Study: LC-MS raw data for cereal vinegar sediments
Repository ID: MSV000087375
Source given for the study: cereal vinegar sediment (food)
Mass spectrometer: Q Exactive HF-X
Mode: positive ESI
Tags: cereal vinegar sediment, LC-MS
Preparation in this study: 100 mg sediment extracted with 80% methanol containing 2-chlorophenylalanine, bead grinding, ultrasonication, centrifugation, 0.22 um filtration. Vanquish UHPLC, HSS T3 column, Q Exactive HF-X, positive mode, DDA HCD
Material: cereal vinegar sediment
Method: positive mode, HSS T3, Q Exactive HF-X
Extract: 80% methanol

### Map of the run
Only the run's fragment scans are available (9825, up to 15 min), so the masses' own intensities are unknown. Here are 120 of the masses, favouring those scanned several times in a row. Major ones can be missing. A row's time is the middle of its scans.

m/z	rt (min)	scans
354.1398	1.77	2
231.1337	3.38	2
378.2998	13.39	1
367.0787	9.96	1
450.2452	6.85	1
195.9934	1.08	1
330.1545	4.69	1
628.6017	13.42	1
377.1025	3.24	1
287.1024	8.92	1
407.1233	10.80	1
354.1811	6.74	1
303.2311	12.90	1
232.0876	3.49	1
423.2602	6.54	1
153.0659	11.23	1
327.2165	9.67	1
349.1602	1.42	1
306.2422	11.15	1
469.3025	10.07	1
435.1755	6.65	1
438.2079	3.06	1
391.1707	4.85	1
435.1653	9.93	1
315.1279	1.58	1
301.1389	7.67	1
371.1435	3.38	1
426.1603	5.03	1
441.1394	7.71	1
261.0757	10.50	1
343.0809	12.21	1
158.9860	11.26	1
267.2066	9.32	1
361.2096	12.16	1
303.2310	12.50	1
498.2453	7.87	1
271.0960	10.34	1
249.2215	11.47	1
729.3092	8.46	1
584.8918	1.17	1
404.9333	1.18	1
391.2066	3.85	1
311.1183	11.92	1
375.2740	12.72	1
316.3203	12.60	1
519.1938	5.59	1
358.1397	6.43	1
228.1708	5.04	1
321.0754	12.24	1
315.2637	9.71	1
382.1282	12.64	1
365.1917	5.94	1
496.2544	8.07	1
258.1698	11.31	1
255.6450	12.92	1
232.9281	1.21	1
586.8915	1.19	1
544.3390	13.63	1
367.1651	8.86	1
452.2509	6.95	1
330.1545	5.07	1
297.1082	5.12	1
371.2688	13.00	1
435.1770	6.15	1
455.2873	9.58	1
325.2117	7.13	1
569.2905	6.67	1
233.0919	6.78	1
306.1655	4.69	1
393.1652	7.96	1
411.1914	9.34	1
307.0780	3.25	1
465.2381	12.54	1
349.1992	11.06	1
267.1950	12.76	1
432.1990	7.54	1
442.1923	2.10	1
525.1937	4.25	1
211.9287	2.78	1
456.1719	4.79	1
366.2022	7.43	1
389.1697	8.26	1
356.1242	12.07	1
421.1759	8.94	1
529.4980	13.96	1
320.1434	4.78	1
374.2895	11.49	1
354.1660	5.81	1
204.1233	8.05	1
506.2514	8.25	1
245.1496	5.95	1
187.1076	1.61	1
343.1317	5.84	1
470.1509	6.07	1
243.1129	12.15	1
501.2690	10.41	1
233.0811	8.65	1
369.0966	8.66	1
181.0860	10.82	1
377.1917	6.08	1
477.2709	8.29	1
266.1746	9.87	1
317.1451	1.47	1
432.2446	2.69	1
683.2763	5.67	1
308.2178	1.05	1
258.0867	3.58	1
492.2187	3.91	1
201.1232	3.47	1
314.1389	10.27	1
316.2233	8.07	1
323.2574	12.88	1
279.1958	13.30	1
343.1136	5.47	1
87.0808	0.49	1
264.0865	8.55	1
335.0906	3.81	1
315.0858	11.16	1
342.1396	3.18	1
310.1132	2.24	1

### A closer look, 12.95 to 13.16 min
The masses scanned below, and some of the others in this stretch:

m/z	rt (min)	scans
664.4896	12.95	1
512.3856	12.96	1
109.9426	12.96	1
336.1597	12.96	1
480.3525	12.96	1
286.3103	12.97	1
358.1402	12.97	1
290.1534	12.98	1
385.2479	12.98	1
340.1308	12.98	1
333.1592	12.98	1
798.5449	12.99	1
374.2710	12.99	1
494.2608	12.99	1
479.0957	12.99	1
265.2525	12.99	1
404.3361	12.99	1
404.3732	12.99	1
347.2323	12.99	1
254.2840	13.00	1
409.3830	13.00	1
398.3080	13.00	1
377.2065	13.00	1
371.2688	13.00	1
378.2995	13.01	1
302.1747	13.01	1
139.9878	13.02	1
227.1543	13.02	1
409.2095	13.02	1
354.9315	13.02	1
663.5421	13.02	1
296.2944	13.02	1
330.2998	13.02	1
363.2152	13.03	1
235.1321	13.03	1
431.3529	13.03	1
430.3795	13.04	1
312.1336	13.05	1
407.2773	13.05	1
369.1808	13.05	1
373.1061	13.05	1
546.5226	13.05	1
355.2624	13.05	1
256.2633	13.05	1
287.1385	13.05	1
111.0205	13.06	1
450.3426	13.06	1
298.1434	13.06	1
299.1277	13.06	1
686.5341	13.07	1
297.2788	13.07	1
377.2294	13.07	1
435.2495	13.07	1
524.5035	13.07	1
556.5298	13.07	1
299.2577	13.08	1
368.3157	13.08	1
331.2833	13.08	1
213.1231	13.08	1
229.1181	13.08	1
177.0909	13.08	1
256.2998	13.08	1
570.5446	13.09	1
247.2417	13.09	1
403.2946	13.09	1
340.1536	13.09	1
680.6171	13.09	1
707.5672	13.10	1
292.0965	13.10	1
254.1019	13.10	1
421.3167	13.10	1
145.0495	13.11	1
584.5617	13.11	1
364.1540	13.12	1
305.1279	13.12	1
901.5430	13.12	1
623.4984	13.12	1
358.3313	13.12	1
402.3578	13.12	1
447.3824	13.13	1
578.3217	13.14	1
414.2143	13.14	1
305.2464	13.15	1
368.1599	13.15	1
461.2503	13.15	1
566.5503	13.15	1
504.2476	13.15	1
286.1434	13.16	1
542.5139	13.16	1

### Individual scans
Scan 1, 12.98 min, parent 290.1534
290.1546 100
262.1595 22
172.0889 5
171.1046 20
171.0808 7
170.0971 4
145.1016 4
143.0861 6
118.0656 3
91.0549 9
Best ion formula, uncertain: C20H20NO+.
Peaks:
91.0549 C7H7+ (C13H13NO lost)
118.0656 C8H8N+ (C12H12O lost)
143.0861 C11H11+ (C9H9NO lost)
145.1016 C11H13+ (C9H7NO lost)
170.0971 C12H12N+ (C8H8O lost)
171.0808 C12H11O+ (C8H9N lost)
171.1046 C12H13N+•
172.0889 C12H12O+•
262.1595 C19H20N+ (CO lost)
290.1546 precursor

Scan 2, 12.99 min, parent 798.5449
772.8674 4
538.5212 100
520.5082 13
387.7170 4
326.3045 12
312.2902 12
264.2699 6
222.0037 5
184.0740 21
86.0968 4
Ion C40H81NO12P+, likely [M+H]+ of C40H80NO12P; structure open. Class: Sphingolipids.
Peaks:
86.0968 C5H12N+
184.0740 C5H15NO4P+
264.2699 C18H34N+
312.2902 C19H38NO2+
538.5212 C34H68NO3+

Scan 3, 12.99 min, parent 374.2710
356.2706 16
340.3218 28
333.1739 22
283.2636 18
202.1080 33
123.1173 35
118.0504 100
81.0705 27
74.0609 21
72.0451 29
Low-mass fragments fit 123.1173 C9H15+, 118.0504 C4H8NO3+, 81.0705 C6H9+, 74.0609 C3H8NO+, 72.0451 C3H6NO+.

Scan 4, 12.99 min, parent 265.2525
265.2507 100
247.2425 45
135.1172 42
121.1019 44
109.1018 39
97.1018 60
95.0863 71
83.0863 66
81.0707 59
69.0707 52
[M+H-H2O]+ of FA 18:1, C18H34O2; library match, given at the level the spectrum supports. The chain is known only by its carbons and double bonds. Class: fatty acid.
Peaks:
69.0707 C5H9+ (C13H24O lost)
81.0707 C6H9+ (C12H24O lost)
83.0863 C6H11+ (C12H22O lost)
95.0863 C7H11+ (C11H22O lost)
97.1018 C7H13+ (C11H20O lost)
109.1018 C8H13+ (C10H20O lost)
121.1019 C9H13+ (C9H20O lost)
135.1172 C10H15+ (C8H18O lost)
247.2425 C18H31+ (H2O lost)
265.2507 precursor

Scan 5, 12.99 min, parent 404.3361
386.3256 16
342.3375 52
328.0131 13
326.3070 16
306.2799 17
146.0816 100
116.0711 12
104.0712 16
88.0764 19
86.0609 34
Precursor ion composition C22H46NO5+; no structure assigned.
Peaks:
86.0609 C4H8NO+
88.0764 C4H10NO+
104.0712 C4H10NO2+
116.0711 C5H10NO2+
146.0816 C6H12NO3+
306.2799 C20H36NO+
326.3070 C20H40NO2+ (C2H6O3 lost)
342.3375 C21H44NO2+ (CH2O3 lost)

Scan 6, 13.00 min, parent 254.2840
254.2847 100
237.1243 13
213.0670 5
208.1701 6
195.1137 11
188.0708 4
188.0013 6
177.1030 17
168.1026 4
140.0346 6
Unassigned.

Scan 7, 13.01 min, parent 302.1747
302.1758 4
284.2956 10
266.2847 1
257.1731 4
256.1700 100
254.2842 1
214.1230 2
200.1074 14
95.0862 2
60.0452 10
Best ion formula, uncertain: C18H24NO3+.
Peaks:
60.0452 C2H6NO+
200.1074 C13H14NO+ (C5H10O2 lost)
256.1700 C17H22NO+ (CH2O2 lost)
302.1758 precursor

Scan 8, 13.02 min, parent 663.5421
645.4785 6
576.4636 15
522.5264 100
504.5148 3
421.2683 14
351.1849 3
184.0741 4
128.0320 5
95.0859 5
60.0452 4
Lipid PE-Cer 34:0;O2 (C36H75N2O6P, [M+H]+); chains and positions are not fixed.
Peaks:
60.0452 C2H6NO+
95.0859 C7H11+
522.5264 C34H68NO2+ (C2H8NO4P lost)

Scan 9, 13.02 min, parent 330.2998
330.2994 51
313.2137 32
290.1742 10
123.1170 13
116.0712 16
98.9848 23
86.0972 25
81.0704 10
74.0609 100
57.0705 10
Low-mass fragments fit 123.1170 C9H15+, 116.0712 C5H10NO2+, 86.0972 C5H12N+, 81.0704 C6H9+, 74.0609 C3H8NO+, 57.0705 C4H9+. Commonly read as 86.0972 (leucine or isoleucine immonium), though other structures fit.

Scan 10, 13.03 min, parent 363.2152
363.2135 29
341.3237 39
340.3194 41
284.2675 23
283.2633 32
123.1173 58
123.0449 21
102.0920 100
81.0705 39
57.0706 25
Low-mass fragments fit 123.1173 C9H15+, 123.0449 C7H7O2+, 102.0920 C5H12NO+, 81.0705 C6H9+, 57.0706 C4H9+.

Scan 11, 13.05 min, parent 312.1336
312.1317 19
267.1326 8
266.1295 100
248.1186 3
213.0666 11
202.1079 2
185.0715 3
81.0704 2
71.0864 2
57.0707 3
Ion C17H18N3O3+, likely [M+H]+ of C17H17N3O3; structure open.
Peaks:
213.0666 C12H9N2O2+ (C5H9NO lost)
266.1295 C16H16N3O+ (CH2O2 lost)
Chance of each structure for C17H17N3O3 [M+H]+:
CC(C)C(NC(=O)c1cc2c(cn1)[nH]c1ccccc12)C(=O)O: 31%
CC(C)C(NC(=O)c1nccc2c1[nH]c1ccccc12)C(=O)O (in silico): 9%
other: 60%

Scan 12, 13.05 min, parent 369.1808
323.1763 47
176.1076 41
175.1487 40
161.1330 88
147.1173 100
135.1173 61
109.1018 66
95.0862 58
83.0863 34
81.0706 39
Best ion formula, uncertain: C21H25N2O4+. This ion alone may not settle the call.
Peaks:
81.0706 C6H9+
83.0863 C6H11+
95.0862 C7H11+
109.1018 C8H13+
135.1173 C10H15+
147.1173 C11H15+
161.1330 C12H17+
175.1487 C13H19+ (C8H6N2O4 lost)
176.1076 C11H14NO+ (C10H11NO3 lost)
323.1763 C20H23N2O2+ (CH2O2 lost)

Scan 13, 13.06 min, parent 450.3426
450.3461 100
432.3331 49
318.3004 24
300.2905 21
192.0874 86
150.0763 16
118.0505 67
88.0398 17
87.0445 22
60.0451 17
Ion C23H48NO7+, likely [M+H]+ of C23H47NO7; structure open.
Peaks:
60.0451 C2H6NO+
87.0445 C4H7O2+
88.0398 C3H6NO2+
118.0505 C4H8NO3+
150.0763 C5H12NO4+
192.0874 C7H14NO5+
300.2905 C18H38NO2+ (C5H10O5 lost)
432.3331 C23H46NO6+ (H2O lost)
450.3461 precursor

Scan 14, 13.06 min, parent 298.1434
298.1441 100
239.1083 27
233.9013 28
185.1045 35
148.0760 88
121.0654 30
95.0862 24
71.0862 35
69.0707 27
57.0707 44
Composition C18H20NO3+; not identified further.
Peaks:
57.0707 C4H9+
69.0707 C5H9+
71.0862 C5H11+
95.0862 C7H11+
121.0654 C8H9O+ (C10H11NO2 lost)
148.0760 C9H10NO+ (C9H10O2 lost)
239.1083 C16H15O2+ (C2H5NO lost)
298.1441 precursor

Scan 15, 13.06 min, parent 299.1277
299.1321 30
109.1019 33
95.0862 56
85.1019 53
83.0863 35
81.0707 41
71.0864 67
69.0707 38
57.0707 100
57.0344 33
Composition C18H19O4+; not identified further.
Peaks:
57.0344 C3H5O+
57.0707 C4H9+
69.0707 C5H9+
71.0864 C5H11+
81.0707 C6H9+
83.0863 C6H11+
85.1019 C6H13+
95.0862 C7H11+
109.1019 C8H13+ (C10H6O4 lost)
299.1321 precursor

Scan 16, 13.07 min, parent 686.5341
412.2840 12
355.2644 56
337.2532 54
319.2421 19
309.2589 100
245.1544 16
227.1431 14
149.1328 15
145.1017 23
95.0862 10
Composition C42H72NO6+; not identified further. Class: Steroids and steroid derivatives.
Peaks:
95.0862 C7H11+
145.1017 C11H13+
149.1328 C11H17+
227.1431 C16H19O+
245.1544 C16H21O2+
309.2589 C23H33+
337.2532 C24H33O+
355.2644 C24H35O2+
412.2840 C23H40O6+•

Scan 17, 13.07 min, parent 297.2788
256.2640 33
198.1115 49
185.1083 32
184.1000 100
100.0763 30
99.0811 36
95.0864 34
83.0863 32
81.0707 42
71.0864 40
Composition C19H37O2+; not identified further. Class: Fatty Acyls.
Peaks:
71.0864 C5H11+
81.0707 C6H9+
83.0863 C6H11+
95.0864 C7H11+
99.0811 C6H11O+ (C13H26O lost)

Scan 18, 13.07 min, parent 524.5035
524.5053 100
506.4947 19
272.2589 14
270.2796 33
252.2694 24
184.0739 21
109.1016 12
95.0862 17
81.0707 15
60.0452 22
Ion C33H66NO3+; neutral C33H65NO3, RDBE 2; structure open.
Peaks:
60.0452 C2H6NO+
81.0707 C6H9+
95.0862 C7H11+
109.1016 C8H13+
252.2694 C17H34N+
270.2796 C17H36NO+
272.2589 C16H34NO2+
506.4947 C33H64NO2+ (H2O lost)
524.5053 precursor

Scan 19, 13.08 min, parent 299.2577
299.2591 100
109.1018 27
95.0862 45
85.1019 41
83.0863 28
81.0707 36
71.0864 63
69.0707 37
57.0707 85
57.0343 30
Composition C18H35O3+; not identified further. Class: Glycerolipids.
Peaks:
57.0343 C3H5O+
57.0707 C4H9+
69.0707 C5H9+
71.0864 C5H11+
81.0707 C6H9+
83.0863 C6H11+
85.1019 C6H13+
95.0862 C7H11+
109.1018 C8H13+ (C10H22O3 lost)
299.2591 precursor

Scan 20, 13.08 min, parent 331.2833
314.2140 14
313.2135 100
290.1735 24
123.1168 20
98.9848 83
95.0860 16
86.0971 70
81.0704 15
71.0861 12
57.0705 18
Low-mass fragments fit 123.1168 C9H15+, 95.0860 C7H11+, 86.0971 C5H12N+, 81.0704 C6H9+, 71.0861 C5H11+, 57.0705 C4H9+. Commonly read as 86.0971 (leucine or isoleucine immonium), though other structures fit.

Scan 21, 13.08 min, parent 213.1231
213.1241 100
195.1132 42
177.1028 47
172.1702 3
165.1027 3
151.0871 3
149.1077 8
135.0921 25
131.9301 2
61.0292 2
Ion C10H17N2O3+, likely [M+H]+ of C10H16N2O3; structure open. Class: Diazines.
Peaks:
61.0292 C2H5O2+ (C8H12N2O lost)
135.0921 C8H11N2+ (C2H6O3 lost)
149.1077 C9H13N2+ (CH2O2 + H2O lost)
151.0871 C8H11N2O+ (C2H6O2 lost)
165.1027 C9H13N2O+ (CH4O2 lost)
177.1028 C10H13N2O+ (2 H2O lost)
195.1132 C10H15N2O2+ (H2O lost)
213.1241 precursor
Chance of each structure for C10H16N2O3 [M+H]+:
Cc1cnc(C)c(CC(O)C(O)CO)n1 (in silico): 8%
4-(5,6-dimethylpyrazin-2-yl)butane-1,2,3-triol, Cc1ncc(CC(O)C(O)CO)nc1C: 7%
Cc1cnc(CC(O)C(O)CO)c(C)n1 (in silico): 4%
other: 81%

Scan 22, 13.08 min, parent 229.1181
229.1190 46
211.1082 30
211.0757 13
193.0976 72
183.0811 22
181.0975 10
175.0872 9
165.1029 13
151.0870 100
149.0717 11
Ion C10H17N2O4+, likely [M+H]+ of C10H16N2O4; structure open. Class: Diazines.
Peaks:
149.0717 C8H9N2O+
151.0870 C8H11N2O+ (C2H6O3 lost)
165.1029 C9H13N2O+ (CH2O2 + H2O lost)
175.0872 C10H11N2O+ (3 H2O lost)
181.0975 C9H13N2O2+ (CH4O2 lost)
193.0976 C10H13N2O2+ (2 H2O lost)
211.1082 C10H15N2O3+ (H2O lost)
229.1190 precursor

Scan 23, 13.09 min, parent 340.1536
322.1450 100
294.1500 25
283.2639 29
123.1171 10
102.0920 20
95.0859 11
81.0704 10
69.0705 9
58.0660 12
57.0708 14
Best ion formula, uncertain: C20H22NO4+.
Peaks:
57.0708 C4H9+
69.0705 C5H9+
81.0704 C6H9+
95.0859 C7H11+
123.1171 C9H15+
294.1500 C19H20NO2+ (CH2O2 lost)
322.1450 C20H20NO3+ (H2O lost)

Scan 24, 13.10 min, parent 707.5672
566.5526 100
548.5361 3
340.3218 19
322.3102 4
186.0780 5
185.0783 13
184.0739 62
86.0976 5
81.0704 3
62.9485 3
Composition C38H80N2O7P+; not identified further.
Peaks:
86.0976 C5H12N+
184.0739 C5H15NO4P+
340.3218 C21H42NO2+
566.5526 C36H72NO3+ (C2H8NO4P lost)

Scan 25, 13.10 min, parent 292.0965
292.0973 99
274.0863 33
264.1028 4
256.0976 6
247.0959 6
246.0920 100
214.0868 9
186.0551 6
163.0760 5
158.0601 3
Neutral losses: H2O to 274.0863, CH2O2 to 246.0920.

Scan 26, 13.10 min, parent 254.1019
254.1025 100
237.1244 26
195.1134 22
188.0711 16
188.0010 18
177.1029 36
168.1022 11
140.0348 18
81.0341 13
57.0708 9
Neutral losses: C3H2O3 to 168.1022. Low-mass fragments fit 140.0348 C6H6NO3+, 81.0341 C5H5O+.

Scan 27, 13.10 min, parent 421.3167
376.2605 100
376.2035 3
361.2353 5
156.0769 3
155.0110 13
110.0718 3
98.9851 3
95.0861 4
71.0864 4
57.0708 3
Tentative formulas, best first: C23H41N4O3+, score 0.23. Neutral losses: C2H7N to 376.2605.

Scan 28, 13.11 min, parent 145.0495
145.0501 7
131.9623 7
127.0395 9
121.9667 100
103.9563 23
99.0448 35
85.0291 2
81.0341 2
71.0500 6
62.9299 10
Composition C6H9O4+; not identified further. Much of the strong signal is not assigned to this ion.

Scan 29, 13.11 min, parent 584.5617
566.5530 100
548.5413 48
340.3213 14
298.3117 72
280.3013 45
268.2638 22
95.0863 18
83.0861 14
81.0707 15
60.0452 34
Ion C36H74NO4+, likely [M+H]+ of C36H73NO4; structure open. Class: Sphingolipids.
Peaks:
60.0452 C2H6NO+
81.0707 C6H9+
83.0861 C6H11+
95.0863 C7H11+
268.2638 C17H34NO+
280.3013 C19H38N+
298.3117 C19H40NO+
340.3213 C21H42NO2+
548.5413 C36H70NO2+ (2 H2O lost)
566.5530 C36H72NO3+ (H2O lost)

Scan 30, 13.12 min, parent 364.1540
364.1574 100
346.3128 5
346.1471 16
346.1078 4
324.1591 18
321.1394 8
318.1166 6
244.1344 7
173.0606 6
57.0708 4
Low-mass fragments fit 57.0708 C4H9+.

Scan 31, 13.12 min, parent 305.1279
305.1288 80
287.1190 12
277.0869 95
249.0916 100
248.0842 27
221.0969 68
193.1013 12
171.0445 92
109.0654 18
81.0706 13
Neutral losses: H2O to 287.1190. Low-mass fragments fit 109.0654 C7H9O+, 81.0706 C6H9+.

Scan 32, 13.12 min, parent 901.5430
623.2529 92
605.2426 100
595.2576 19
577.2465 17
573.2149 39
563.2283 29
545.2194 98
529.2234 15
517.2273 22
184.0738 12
Best ion formula, uncertain: C55H73N4O7+.
Peaks:
529.2234 C32H33O7+
545.2194 C33H29N4O4+
573.2149 C34H29N4O5+
577.2465 C34H33N4O5+
595.2576 C34H35N4O6+
605.2426 C35H33N4O6+
623.2529 C35H35N4O7+
Chance of each structure for C55H72N4O7 [M+H]+:
C=Cc1c(C)c2cc3nc(c4c5[nH]c(cc6nc(cc1[nH]2)C(C=O)=C6CC)c(C)c5C(=O)C4(O)C(=O)OC)C(CCC(=O)OCC=C(C)CCCC(C)CCCC(C)CCCC(C)C)C3C: 43%
other: 57%

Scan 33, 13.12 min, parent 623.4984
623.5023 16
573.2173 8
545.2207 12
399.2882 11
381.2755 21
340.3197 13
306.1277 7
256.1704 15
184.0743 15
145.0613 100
Tentative formulas, best first: C36H67N2O6+, score 0.36. Low-mass fragments fit 145.0613 C5H9N2O3+.

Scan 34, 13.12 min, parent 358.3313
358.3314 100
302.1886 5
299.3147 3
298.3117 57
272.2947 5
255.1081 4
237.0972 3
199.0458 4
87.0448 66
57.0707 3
Best ion formula, uncertain: C21H44NO3+.
Peaks:
57.0707 C4H9+
87.0448 C4H7O2+
298.3117 C19H40NO+ (C2H4O2 lost)
358.3314 precursor
Chance of each structure for C21H43NO3 [M+H]+:
CCCCCCCCCCCCCCCN(CCO)CCOC(C)=O (in silico): 10%
other: 90%

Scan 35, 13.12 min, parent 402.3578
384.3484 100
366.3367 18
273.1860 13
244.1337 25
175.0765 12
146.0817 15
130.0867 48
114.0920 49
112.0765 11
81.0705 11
Ion C23H48NO4+, likely [M+H]+ of C23H47NO4; structure open.
Peaks:
81.0705 C6H9+
112.0765 C6H10NO+
114.0920 C6H12NO+
130.0867 C6H12NO2+
146.0817 C6H12NO3+
384.3484 C23H46NO3+ (H2O lost)

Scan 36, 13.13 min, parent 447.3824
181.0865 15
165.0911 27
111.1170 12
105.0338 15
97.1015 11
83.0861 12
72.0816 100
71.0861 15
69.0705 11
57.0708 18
Best ion formula, uncertain: C29H51O3+. The call may need more than this one scan.
Peaks:
57.0708 C4H9+
69.0705 C5H9+
71.0861 C5H11+
83.0861 C6H11+
97.1015 C7H13+
105.0338 C7H5O+
111.1170 C8H15+
165.0911 C10H13O2+
181.0865 C10H13O3+

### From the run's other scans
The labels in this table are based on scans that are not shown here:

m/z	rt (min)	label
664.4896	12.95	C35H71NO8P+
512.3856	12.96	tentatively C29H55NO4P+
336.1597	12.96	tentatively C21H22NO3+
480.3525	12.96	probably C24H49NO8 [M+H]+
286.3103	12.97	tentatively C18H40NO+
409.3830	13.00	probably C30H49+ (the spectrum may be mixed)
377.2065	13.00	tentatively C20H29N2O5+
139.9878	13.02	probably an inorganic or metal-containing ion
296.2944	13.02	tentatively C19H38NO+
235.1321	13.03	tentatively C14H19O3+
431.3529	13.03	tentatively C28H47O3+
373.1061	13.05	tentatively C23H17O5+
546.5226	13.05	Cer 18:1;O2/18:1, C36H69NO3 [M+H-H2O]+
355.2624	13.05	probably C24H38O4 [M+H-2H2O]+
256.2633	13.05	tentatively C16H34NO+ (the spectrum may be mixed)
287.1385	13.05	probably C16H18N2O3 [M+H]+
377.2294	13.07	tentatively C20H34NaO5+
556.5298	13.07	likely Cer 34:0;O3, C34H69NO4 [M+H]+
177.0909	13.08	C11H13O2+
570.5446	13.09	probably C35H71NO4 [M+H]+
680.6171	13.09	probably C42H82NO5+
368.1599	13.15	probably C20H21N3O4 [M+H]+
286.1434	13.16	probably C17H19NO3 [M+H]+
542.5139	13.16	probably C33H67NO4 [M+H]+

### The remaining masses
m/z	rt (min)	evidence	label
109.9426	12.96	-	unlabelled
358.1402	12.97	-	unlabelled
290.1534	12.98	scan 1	tentatively C20H20NO+
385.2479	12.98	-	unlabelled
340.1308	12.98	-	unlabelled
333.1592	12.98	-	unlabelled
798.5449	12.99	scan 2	probably C40H80NO12P [M+H]+
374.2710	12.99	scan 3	unlabelled
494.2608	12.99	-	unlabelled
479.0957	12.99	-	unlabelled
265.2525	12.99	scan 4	putatively FA 18:1, C18H34O2 [M+H-H2O]+
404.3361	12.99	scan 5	C22H46NO5+
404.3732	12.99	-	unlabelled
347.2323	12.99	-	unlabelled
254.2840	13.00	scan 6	unlabelled
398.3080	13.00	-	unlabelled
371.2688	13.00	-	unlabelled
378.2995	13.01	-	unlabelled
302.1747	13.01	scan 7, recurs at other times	tentatively C18H24NO3+ (perhaps background, or a peak's tail)
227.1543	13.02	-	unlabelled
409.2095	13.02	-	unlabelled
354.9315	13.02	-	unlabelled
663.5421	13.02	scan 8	PE-Cer 34:0;O2, C36H75N2O6P [M+H]+
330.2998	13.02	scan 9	unlabelled
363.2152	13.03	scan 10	unlabelled
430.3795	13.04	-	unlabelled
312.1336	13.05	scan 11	probably C17H17N3O3 [M+H]+
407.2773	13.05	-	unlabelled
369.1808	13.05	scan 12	tentatively C21H25N2O4+
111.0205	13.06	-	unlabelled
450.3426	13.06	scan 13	probably C23H47NO7 [M+H]+
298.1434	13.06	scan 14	C18H20NO3+
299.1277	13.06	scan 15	C18H19O4+
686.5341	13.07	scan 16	C42H72NO6+
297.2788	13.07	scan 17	C19H37O2+
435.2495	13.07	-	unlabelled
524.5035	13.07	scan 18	C33H66NO3+
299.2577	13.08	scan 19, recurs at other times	C18H35O3+ (perhaps background, or a peak's tail)
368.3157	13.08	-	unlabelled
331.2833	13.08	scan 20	unlabelled
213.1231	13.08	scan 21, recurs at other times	probably C10H16N2O3 [M+H]+ (perhaps background, or a peak's tail)
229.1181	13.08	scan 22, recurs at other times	probably C10H16N2O4 [M+H]+ (perhaps background, or a peak's tail)
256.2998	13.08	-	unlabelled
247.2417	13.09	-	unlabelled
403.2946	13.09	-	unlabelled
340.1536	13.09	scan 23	tentatively C20H22NO4+
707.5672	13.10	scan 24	C38H80N2O7P+
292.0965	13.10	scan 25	unlabelled
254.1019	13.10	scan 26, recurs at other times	unlabelled (perhaps background, or a peak's tail)
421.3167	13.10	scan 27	unlabelled
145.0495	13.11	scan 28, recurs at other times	probably C6H9O4+ (the spectrum may be mixed) (perhaps background, or a peak's tail)
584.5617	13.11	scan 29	probably C36H73NO4 [M+H]+
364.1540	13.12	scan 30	unlabelled
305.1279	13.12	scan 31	unlabelled
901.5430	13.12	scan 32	tentatively C55H73N4O7+
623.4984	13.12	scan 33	unlabelled
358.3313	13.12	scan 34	tentatively C21H44NO3+
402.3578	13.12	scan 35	probably C23H47NO4 [M+H]+
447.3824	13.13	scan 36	tentatively C29H51O3+
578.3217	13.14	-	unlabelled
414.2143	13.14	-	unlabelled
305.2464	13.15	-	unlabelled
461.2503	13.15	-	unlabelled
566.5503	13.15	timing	probably [M+H-H2O]+ of the molecule that gives 584.5617 (C36H73NO4)
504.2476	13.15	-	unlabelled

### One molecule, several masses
- At 13.11 min, 2 masses probably come from one molecule, C36H73NO4: 584.5617 [M+H]+ and 566.5503 [M+H-H2O]+.